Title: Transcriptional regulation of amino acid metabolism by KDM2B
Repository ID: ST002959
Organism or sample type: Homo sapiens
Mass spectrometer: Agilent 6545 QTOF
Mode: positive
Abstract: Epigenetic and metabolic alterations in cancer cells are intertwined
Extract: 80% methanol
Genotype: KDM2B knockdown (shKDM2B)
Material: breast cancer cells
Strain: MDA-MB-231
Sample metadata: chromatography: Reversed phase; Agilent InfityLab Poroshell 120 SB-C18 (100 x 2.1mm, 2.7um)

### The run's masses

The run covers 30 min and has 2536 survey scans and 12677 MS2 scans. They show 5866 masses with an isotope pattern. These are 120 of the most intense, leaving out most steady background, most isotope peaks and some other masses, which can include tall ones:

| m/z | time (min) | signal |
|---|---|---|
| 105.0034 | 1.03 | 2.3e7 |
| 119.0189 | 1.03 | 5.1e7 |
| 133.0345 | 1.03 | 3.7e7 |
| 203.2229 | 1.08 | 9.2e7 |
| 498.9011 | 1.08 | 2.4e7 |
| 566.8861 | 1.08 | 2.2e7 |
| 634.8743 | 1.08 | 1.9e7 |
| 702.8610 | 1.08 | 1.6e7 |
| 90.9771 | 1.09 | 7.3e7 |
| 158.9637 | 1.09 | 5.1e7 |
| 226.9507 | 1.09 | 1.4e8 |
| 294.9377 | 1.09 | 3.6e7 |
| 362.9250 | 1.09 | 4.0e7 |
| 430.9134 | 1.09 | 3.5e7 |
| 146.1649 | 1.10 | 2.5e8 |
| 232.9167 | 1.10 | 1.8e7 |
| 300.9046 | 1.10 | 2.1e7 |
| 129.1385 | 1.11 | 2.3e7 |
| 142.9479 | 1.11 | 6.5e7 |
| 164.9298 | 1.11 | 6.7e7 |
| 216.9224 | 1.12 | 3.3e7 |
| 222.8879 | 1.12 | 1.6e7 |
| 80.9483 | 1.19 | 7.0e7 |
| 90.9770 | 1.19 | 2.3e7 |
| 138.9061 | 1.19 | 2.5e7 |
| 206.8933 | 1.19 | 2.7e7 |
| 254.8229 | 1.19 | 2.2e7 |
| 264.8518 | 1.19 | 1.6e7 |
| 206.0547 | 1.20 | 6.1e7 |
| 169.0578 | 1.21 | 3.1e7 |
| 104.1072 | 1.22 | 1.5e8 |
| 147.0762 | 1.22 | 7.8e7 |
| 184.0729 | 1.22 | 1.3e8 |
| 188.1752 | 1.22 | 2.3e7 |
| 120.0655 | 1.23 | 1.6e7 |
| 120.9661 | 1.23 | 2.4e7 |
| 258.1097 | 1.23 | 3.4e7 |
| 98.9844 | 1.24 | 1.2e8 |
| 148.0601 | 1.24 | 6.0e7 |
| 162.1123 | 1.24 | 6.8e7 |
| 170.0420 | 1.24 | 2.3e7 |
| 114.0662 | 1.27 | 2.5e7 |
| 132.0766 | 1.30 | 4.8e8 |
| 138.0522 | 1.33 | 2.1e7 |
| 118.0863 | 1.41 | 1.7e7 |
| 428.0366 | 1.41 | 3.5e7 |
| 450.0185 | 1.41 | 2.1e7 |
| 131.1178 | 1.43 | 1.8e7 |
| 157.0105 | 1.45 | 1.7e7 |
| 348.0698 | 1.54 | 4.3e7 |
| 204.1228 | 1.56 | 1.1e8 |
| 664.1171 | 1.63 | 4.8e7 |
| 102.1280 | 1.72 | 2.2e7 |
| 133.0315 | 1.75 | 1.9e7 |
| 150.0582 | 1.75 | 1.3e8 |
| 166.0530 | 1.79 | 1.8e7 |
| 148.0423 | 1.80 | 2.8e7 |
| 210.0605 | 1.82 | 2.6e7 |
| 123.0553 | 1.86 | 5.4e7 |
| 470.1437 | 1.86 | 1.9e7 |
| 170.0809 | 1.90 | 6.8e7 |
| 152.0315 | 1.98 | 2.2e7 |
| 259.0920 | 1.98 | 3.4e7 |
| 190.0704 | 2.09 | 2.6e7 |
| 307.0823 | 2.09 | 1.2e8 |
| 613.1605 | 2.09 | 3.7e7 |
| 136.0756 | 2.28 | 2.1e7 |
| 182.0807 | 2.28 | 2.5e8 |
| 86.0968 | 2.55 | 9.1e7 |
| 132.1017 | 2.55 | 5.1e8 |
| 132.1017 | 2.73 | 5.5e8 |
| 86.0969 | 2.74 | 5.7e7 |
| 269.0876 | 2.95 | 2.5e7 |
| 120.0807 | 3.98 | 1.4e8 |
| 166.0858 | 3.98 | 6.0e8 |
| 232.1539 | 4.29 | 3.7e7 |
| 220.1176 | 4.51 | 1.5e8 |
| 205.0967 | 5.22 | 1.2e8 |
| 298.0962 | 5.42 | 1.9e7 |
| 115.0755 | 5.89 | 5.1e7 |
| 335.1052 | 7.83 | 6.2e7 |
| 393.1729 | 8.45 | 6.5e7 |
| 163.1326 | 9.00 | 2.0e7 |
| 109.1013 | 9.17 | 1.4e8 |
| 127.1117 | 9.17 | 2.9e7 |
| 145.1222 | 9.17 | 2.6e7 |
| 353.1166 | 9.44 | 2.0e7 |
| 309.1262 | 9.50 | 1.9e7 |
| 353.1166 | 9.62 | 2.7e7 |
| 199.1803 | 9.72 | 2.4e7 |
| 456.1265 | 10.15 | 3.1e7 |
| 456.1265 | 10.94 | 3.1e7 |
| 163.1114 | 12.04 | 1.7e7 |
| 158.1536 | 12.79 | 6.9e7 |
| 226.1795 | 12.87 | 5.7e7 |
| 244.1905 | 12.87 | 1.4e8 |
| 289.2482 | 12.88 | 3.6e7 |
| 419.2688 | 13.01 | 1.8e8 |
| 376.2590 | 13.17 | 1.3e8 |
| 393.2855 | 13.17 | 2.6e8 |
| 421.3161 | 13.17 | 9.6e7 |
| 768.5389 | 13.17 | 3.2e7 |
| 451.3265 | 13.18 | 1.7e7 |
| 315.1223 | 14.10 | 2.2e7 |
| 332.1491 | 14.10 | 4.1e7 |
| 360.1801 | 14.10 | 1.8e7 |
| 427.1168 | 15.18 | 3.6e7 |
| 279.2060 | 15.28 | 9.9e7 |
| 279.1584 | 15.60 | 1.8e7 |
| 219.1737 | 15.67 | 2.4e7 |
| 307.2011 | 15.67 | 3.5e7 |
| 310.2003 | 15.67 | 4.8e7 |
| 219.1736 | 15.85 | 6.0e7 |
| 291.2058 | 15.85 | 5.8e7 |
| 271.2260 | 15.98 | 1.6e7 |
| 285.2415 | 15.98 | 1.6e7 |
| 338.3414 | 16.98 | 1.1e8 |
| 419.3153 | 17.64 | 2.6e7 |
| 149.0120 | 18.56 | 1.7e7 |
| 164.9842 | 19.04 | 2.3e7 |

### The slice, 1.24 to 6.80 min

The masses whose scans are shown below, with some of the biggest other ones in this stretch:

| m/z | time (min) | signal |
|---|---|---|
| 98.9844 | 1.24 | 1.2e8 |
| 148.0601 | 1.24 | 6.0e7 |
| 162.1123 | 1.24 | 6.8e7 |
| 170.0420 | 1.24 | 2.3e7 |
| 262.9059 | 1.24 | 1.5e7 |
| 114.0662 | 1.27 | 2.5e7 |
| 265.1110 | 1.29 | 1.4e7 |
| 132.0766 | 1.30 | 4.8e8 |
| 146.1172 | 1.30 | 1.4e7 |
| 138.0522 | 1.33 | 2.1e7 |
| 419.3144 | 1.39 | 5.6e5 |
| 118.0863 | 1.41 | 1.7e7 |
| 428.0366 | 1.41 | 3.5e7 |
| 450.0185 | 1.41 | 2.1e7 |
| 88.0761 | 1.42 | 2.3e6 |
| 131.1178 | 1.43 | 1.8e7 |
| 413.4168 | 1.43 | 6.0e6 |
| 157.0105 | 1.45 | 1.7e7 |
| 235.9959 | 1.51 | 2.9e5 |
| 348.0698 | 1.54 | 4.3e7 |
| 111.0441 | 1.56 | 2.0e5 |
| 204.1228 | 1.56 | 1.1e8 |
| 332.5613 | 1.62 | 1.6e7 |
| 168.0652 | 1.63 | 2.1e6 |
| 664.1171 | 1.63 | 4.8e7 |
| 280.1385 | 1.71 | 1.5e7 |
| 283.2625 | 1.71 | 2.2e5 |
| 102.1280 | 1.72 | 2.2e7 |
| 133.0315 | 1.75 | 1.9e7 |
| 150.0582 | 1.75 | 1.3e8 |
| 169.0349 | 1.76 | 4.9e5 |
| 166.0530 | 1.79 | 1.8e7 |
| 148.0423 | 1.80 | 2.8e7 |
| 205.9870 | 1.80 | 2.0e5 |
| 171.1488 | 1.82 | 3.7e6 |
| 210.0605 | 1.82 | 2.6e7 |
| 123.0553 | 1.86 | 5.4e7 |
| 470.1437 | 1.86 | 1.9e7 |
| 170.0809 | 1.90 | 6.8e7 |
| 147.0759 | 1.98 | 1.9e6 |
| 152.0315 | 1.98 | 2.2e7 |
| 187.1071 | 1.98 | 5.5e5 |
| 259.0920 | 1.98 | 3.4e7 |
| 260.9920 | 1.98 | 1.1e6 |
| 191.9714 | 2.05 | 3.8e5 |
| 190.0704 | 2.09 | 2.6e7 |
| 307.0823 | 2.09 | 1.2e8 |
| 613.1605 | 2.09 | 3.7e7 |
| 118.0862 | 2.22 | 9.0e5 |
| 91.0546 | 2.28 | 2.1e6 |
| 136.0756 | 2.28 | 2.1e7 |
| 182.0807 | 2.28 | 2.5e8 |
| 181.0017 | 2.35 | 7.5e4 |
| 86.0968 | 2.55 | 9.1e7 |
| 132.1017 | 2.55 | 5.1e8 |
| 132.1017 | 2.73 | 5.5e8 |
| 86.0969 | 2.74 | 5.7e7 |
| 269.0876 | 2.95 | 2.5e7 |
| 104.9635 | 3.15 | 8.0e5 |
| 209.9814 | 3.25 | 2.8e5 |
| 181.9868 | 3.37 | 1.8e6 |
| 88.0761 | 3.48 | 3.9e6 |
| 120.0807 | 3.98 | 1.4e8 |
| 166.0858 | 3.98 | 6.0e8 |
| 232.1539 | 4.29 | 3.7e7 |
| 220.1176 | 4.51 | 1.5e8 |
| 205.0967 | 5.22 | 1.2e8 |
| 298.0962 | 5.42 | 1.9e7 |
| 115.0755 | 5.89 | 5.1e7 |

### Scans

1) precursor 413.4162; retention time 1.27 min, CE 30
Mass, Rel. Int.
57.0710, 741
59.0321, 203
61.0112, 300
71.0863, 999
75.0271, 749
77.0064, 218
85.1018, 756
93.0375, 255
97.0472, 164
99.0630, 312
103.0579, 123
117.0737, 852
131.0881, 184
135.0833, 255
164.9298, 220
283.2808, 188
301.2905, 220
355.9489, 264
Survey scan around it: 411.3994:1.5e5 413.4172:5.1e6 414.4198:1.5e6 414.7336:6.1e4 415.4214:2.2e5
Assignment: Small ions: 85.1018 C6H13+, 71.0863 C5H11+. Formula candidates: C27H57S+ 0.11.

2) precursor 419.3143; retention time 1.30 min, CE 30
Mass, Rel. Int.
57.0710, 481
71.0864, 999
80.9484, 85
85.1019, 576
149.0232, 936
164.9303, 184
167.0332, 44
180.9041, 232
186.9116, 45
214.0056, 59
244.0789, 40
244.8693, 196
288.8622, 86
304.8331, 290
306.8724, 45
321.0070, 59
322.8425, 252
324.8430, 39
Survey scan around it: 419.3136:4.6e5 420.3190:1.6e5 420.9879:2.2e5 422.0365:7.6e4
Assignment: Ion C26H43O4+, likely [M+H]+ of C26H42O4; structure open. Likely class: Benzene and substituted derivatives. This scan alone may not settle the call.
Chance of each structure for C26H42O4 [M+H]+:
  Maxacalcitol, C=C1C(=CC=C2CCCC3(C)C2CCC3C(C)OCCC(C)(C)O)CC(O)CC1O, p=0.21
  Diisononyl phthalate, CC(C)CCCCCCOC(=O)c1ccccc1C(=O)OCCCCCCC(C)C, p=0.08
  bis(4,5-dimethylheptyl) benzene-1,2-dicarboxylate, CCC(C)C(C)CCCOC(=O)c1ccccc1C(=O)OCCCC(C)C(C)CC, p=0.05
  Octyl decyl phthalate, CCCCCCCCCCOC(=O)c1ccccc1C(=O)OCCCCCCCC, p=0.04
  Bis(3,5,5-trimethylhexyl) phthalate, CC(CCOC(=O)c1ccccc1C(=O)OCCC(C)CC(C)(C)C)CC(C)(C)C, p=0.03
  not listed, p=0.59
Fragment ions:
  57.0710 C4H9+
  71.0864 C5H11+
  85.1019 C6H13+
  149.0232 C8H5O3+

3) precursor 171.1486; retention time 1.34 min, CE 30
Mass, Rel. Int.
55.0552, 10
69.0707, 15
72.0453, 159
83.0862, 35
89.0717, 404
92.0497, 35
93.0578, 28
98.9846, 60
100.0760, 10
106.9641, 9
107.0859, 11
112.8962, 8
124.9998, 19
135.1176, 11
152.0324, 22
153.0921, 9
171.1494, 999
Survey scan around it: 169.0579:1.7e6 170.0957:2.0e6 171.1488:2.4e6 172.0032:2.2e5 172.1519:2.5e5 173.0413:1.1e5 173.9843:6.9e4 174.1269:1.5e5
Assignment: Tentatively 3-Cyclohexyl-1,1-dimethylurea, CN(C)C(=O)NC1CCCCC1 (C9H18N2O, [M+H]+).
Chance of each structure for C9H18N2O [M+H]+:
  3-Cyclohexyl-1,1-dimethylurea, CN(C)C(=O)NC1CCCCC1, p=0.64
  not listed, p=0.36
Fragment ions:
  72.0453 C3H6NO+ (C6H13N lost)
  83.0862 C6H11+ (C3H8N2O lost)
  89.0717 C3H9N2O+ (C6H10 lost)
  92.0497 C6H6N+
  171.1494 C9H19N2O+ (precursor)

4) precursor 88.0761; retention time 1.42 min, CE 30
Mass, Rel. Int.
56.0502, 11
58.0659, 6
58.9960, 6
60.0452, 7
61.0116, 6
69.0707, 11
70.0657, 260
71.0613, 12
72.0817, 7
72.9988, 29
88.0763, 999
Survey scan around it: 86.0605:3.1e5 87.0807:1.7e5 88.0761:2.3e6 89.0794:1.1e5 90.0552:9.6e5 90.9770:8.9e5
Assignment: Neutral losses: H2O to 70.0657. Small ions: 70.0657 C4H8N+. Often a marker: 70.0657 (proline immonium); isomers are possible.

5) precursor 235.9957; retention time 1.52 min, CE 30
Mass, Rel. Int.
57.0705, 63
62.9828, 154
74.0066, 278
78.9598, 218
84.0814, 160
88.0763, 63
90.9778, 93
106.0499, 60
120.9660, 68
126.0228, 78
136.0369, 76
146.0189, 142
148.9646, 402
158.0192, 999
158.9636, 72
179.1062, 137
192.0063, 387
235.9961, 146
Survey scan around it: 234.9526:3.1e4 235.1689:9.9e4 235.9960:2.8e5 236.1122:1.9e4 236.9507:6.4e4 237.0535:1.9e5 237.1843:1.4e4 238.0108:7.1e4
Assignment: Neutral losses: CO2 to 192.0063.

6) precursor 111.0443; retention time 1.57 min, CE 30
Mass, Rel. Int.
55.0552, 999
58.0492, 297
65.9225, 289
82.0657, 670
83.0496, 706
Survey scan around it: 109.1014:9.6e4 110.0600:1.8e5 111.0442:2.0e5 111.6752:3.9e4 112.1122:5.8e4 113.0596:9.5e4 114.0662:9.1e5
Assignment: Ion C6H7O2+, likely [M+H]+ of C6H6O2; structure open.
Chance of each structure for C6H6O2 [M+H]+:
  Hydroquinone, Oc1ccc(O)cc1, p=0.17
  Catechol, Oc1ccccc1O, p=0.10
  Resorcinol, Oc1cccc(O)c1, p=0.05
  not listed, p=0.68
Fragment ions:
  55.0552 C4H7+ (C2O2 lost)
  83.0496 C5H7O+ (CO lost)

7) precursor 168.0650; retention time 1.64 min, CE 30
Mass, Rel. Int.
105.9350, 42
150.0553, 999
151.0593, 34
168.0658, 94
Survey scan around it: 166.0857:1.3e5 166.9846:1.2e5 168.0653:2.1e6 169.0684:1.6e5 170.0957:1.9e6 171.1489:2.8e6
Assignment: Tentatively Pyridoxal, Cc1ncc(CO)c(C=O)c1O (C8H9NO3, [M+H]+).
Chance of each structure for C8H9NO3 [M+H]+:
  Pyridoxal, Cc1ncc(CO)c(C=O)c1O, p=0.52
  not listed, p=0.48
Fragment ions:
  150.0553 C8H8NO2+ (H2O lost)
  168.0658 C8H10NO3+ (precursor)

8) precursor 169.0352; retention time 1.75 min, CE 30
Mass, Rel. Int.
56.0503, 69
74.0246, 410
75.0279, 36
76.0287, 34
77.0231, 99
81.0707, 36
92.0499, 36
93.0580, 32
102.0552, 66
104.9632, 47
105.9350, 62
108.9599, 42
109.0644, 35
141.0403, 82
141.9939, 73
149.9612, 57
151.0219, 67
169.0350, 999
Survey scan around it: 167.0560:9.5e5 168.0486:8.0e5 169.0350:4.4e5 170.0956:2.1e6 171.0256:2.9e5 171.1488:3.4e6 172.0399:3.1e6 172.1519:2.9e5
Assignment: Ion C5H5N4O3+, likely [M+H]+ of C5H4N4O3; structure open.

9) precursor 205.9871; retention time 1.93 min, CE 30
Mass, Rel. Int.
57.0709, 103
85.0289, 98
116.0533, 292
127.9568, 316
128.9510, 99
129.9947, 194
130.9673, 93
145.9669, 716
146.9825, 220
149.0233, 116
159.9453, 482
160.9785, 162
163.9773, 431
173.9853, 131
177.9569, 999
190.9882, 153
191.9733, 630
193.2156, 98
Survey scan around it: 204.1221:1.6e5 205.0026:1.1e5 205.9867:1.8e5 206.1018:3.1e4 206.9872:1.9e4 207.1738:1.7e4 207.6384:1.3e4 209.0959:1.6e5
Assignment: Reads as inorganic or metal-containing ion.

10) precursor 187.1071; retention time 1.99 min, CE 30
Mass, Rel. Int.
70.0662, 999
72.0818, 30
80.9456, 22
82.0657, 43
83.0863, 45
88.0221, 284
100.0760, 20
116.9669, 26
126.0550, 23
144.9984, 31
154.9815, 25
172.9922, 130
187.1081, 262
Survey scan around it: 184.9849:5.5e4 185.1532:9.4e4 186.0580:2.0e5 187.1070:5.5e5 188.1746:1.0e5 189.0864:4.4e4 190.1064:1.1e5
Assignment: Ion formula probably C8H15N2O3+. This ion alone may not settle the call.
Fragment ions:
  70.0662 C4H8N+
  82.0657 C5H8N+
  83.0863 C6H11+
  187.1081 C8H15N2O3+ (precursor)

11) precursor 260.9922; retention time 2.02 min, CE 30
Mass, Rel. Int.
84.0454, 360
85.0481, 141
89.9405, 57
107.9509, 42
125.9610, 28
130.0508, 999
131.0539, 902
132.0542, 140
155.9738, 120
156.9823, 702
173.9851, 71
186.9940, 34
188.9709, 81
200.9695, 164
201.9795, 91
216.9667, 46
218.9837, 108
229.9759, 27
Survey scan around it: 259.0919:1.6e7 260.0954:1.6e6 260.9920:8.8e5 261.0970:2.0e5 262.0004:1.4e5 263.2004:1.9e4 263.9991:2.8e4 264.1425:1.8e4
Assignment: Neutral losses: C2H2O to 218.9837.

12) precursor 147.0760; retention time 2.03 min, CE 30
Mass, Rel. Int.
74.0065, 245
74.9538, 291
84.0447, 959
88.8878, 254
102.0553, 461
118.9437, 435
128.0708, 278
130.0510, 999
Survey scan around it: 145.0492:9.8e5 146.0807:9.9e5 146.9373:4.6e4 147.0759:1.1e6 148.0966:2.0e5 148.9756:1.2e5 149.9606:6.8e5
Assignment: Ion C5H11N2O3+, likely [M+H]+ of C5H10N2O3; structure open. This scan alone may not settle the call.
Chance of each structure for C5H10N2O3 [M+H]+:
  Glutamine, NC(=O)CCC(N)C(=O)O, p=0.48
  not listed, p=0.52
Fragment ions:
  84.0447 C4H6NO+ (CH5NO2 lost)
  102.0553 C4H8NO2+ (CH3NO lost)
  130.0510 C5H8NO3+ (NH3 lost)

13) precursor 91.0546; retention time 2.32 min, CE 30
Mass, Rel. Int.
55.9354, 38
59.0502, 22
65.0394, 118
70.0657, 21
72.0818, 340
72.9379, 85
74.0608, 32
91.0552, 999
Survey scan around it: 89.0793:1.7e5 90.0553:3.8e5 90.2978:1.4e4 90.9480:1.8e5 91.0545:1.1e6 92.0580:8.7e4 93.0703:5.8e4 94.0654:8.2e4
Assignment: Small ions: 65.0394 C5H5+.

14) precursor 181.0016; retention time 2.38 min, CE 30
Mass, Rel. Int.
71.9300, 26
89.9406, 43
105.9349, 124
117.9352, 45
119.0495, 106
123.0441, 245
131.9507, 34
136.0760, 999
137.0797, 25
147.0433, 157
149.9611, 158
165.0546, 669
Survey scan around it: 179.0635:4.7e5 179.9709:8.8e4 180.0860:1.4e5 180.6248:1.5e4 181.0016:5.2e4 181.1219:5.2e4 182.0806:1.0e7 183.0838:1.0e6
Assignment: No annotation. The spectrum may be mixed.

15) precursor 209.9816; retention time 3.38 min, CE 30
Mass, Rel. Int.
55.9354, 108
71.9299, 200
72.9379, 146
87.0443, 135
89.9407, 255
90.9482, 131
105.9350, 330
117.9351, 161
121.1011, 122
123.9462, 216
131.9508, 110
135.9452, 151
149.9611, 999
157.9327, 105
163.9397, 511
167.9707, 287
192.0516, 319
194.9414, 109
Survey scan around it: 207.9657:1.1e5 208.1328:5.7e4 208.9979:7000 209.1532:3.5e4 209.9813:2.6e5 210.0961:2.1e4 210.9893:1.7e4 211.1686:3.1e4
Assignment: Reads as inorganic or metal-containing ion.

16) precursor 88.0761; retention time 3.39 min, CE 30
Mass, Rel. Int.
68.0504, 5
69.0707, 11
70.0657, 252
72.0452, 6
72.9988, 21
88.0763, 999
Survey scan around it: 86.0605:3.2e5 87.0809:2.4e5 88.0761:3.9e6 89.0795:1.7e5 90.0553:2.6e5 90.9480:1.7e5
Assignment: The ion is C4H10NO+.
Chance of each structure:
  Diethanolamine, OCCNCCO as [M+H-H2O]+, p=0.28
  1,2-dimethylaziridin-2-ol, CN1CC1(C)O as [M+H]+, p=0.05
  2-(1-Aziridinyl)ethanol, OCCN1CC1 as [M+H]+, p=0.04
  not listed, p=0.63
Fragment ions:
  70.0657 C4H8N+ (H2O lost)
  88.0763 C4H10NO+ (precursor)

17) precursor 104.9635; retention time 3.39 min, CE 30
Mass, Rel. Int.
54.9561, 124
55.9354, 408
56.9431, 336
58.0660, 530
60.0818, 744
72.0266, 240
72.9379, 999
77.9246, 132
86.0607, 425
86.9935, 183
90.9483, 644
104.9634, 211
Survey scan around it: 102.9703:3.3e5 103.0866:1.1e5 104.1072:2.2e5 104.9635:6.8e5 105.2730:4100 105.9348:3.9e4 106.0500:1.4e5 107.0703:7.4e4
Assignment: Probably not a sample metabolite as such: iron adduct ion, FeCH5O2+.

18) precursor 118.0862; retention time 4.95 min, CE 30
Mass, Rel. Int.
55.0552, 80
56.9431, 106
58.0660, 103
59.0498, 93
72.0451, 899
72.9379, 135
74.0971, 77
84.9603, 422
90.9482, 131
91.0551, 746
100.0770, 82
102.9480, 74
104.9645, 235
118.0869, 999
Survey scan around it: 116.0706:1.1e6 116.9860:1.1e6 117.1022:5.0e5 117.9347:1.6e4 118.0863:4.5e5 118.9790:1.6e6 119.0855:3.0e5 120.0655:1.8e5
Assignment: Ion formula probably C5H12NO2+.

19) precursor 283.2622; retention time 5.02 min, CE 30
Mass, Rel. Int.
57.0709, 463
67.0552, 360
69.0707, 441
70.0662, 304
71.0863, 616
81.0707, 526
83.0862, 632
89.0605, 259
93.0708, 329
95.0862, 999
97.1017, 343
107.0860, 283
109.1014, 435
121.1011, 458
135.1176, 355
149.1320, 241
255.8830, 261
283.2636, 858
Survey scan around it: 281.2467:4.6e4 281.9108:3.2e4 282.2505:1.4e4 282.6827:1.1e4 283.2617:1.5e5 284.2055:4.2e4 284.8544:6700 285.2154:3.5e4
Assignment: Small ions: 109.1014 C8H13+, 97.1017 C7H13+, 95.0862 C7H11+, 89.0605 C4H9O2+, 83.0862 C6H11+, 81.0707 C6H9+, 71.0863 C5H11+, 69.0707 C5H9+. Often a marker: 89.0605 (polyethylene glycol unit); isomers are possible.

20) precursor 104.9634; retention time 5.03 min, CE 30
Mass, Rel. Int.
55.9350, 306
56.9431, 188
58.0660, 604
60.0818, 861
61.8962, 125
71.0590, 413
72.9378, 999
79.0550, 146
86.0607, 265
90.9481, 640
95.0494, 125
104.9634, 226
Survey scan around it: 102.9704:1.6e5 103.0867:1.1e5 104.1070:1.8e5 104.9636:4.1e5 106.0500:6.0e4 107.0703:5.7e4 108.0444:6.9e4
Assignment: Probably not a sample metabolite as such: iron adduct ion, FeCH5O2+.

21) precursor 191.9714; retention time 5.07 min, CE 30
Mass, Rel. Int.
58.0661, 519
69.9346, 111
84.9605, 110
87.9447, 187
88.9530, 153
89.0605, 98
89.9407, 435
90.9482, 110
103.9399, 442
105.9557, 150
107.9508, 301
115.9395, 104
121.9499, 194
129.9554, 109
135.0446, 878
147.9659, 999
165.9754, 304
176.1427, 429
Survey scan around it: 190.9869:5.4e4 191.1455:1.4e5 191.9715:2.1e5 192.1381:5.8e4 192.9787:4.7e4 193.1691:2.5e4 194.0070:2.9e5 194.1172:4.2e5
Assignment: Reads as inorganic or metal-containing ion.

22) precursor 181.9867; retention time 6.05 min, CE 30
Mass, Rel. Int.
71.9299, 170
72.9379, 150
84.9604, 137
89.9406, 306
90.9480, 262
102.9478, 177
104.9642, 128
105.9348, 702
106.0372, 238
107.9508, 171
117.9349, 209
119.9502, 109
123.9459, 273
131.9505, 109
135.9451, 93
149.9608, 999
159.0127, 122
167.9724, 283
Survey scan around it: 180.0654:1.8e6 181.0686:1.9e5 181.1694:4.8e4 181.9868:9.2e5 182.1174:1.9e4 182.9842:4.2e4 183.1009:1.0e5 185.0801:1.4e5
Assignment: Reads as inorganic or metal-containing ion.

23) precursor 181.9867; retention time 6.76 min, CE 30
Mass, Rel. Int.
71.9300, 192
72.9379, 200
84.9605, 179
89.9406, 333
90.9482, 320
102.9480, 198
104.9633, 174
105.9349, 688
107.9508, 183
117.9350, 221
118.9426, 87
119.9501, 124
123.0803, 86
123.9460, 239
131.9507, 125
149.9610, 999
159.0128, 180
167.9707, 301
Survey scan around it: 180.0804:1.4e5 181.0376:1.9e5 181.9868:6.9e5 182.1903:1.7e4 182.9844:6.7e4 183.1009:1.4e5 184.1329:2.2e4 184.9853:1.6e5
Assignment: Reads as inorganic or metal-containing ion.

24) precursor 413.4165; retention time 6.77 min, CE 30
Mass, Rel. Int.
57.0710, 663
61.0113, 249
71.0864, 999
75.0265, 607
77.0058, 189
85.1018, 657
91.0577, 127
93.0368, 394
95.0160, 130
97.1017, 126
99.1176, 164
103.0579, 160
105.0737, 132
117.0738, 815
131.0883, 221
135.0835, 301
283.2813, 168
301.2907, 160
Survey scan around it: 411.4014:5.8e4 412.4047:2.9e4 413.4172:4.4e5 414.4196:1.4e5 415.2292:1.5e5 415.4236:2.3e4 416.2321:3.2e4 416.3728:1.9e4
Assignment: Small ions: 99.1176 C7H15+, 97.1017 C7H13+, 85.1018 C6H13+, 71.0864 C5H11+.

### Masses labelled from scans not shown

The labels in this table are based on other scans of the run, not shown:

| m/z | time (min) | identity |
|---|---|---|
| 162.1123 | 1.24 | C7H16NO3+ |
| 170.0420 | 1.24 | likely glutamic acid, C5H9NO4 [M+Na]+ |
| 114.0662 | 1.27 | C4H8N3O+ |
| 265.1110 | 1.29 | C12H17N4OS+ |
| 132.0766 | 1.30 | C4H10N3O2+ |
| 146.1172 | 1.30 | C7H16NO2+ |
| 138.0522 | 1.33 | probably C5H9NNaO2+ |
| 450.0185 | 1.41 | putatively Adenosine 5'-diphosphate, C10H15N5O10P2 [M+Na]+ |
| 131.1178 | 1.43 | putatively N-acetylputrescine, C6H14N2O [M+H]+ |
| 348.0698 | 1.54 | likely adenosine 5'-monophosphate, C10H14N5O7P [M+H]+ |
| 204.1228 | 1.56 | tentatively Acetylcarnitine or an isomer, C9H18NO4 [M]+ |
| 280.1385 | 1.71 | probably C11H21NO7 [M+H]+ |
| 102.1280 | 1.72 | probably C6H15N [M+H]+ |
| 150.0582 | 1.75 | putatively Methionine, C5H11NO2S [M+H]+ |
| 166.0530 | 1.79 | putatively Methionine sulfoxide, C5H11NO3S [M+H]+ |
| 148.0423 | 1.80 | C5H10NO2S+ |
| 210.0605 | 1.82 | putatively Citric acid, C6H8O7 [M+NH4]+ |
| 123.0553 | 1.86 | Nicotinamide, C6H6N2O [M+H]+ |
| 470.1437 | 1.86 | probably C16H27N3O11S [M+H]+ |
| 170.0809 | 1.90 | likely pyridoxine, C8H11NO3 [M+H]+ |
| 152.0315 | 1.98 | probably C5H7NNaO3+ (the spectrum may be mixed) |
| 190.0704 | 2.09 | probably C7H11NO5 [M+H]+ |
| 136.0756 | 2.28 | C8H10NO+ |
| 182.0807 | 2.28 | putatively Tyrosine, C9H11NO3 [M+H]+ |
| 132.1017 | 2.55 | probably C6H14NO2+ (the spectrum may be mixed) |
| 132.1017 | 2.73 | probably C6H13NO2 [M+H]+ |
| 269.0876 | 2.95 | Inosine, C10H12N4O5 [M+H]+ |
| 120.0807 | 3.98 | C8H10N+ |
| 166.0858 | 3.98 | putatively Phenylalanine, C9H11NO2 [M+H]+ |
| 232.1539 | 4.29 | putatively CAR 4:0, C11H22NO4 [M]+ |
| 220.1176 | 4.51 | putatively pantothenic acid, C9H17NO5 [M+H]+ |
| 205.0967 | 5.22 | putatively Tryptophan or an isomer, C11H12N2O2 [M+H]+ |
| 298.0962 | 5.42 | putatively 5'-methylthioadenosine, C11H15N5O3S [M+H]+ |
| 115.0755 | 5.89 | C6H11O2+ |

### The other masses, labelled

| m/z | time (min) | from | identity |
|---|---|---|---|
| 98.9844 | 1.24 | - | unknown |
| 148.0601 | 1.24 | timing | probably [M+H]+ of the molecule that gives 170.0420 (likely glutamic acid) |
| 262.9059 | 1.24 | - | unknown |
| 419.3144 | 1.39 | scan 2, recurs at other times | probably C26H42O4 [M+H]+ (perhaps background, or a peak's tail) |
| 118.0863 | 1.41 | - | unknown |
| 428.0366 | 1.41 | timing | probably [M+H]+ of the molecule that gives 450.0185 (putatively Adenosine 5'-diphosphate) |
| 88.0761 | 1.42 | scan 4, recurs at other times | unknown (perhaps background, or a peak's tail) |
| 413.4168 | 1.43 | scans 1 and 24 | unknown |
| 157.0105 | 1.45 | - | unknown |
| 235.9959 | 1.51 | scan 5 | unknown |
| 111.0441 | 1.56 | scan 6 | probably C6H6O2 [M+H]+ |
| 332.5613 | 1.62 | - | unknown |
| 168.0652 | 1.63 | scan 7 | tentatively Pyridoxal, C8H9NO3 [M+H]+ |
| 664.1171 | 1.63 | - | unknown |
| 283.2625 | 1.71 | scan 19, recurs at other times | unknown (perhaps background, or a peak's tail) |
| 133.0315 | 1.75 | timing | probably [M+H-NH3]+ of the molecule that gives 150.0582 (putatively Methionine) |
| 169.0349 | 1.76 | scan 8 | probably C5H4N4O3 [M+H]+ |
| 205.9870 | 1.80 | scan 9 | probably an inorganic or metal-containing ion |
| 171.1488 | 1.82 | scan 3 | tentatively 3-Cyclohexyl-1,1-dimethylurea, C9H18N2O [M+H]+ |
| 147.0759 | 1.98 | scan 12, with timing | probably [M+NH4]+ of the molecule that gives 152.0315 (C5H7NO3) |
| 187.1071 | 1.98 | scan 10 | tentatively C8H15N2O3+ |
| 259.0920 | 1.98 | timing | probably [2M+H]+ of the molecule that gives 152.0315 (C5H7NO3) |
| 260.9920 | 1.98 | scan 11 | unknown |
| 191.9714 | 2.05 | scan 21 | probably an inorganic or metal-containing ion |
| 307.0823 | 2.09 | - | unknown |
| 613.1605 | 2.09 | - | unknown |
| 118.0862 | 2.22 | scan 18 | tentatively C5H12NO2+ |
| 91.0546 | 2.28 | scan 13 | unknown |
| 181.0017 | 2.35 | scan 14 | unknown |
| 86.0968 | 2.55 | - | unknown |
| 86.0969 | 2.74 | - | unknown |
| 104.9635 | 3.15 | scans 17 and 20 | probably an iron adduct ion |
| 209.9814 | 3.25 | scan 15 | probably an inorganic or metal-containing ion |
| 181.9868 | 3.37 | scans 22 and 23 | probably an inorganic or metal-containing ion |
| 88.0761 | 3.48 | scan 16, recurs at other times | C4H10NO+ (perhaps background, or a peak's tail) |

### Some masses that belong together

- At 1.24 min, 2 masses probably come from one molecule, likely glutamic acid (C5H9NO4): 170.0420 [M+Na]+ and 148.0601 [M+H]+.
- At 1.41 min, 2 masses probably come from one molecule, putatively Adenosine 5'-diphosphate (C10H15N5O10P2): 450.0185 [M+Na]+ and 428.0366 [M+H]+.
- At 1.75 min, 2 masses probably come from one molecule, putatively Methionine (C5H11NO2S): 150.0582 [M+H]+ and 133.0315 [M+H-NH3]+.
- At 1.98 min, 3 masses probably come from one molecule, C5H7NO3: 152.0315 [M+Na]+, 147.0759 [M+NH4]+ and 259.0920 [2M+H]+.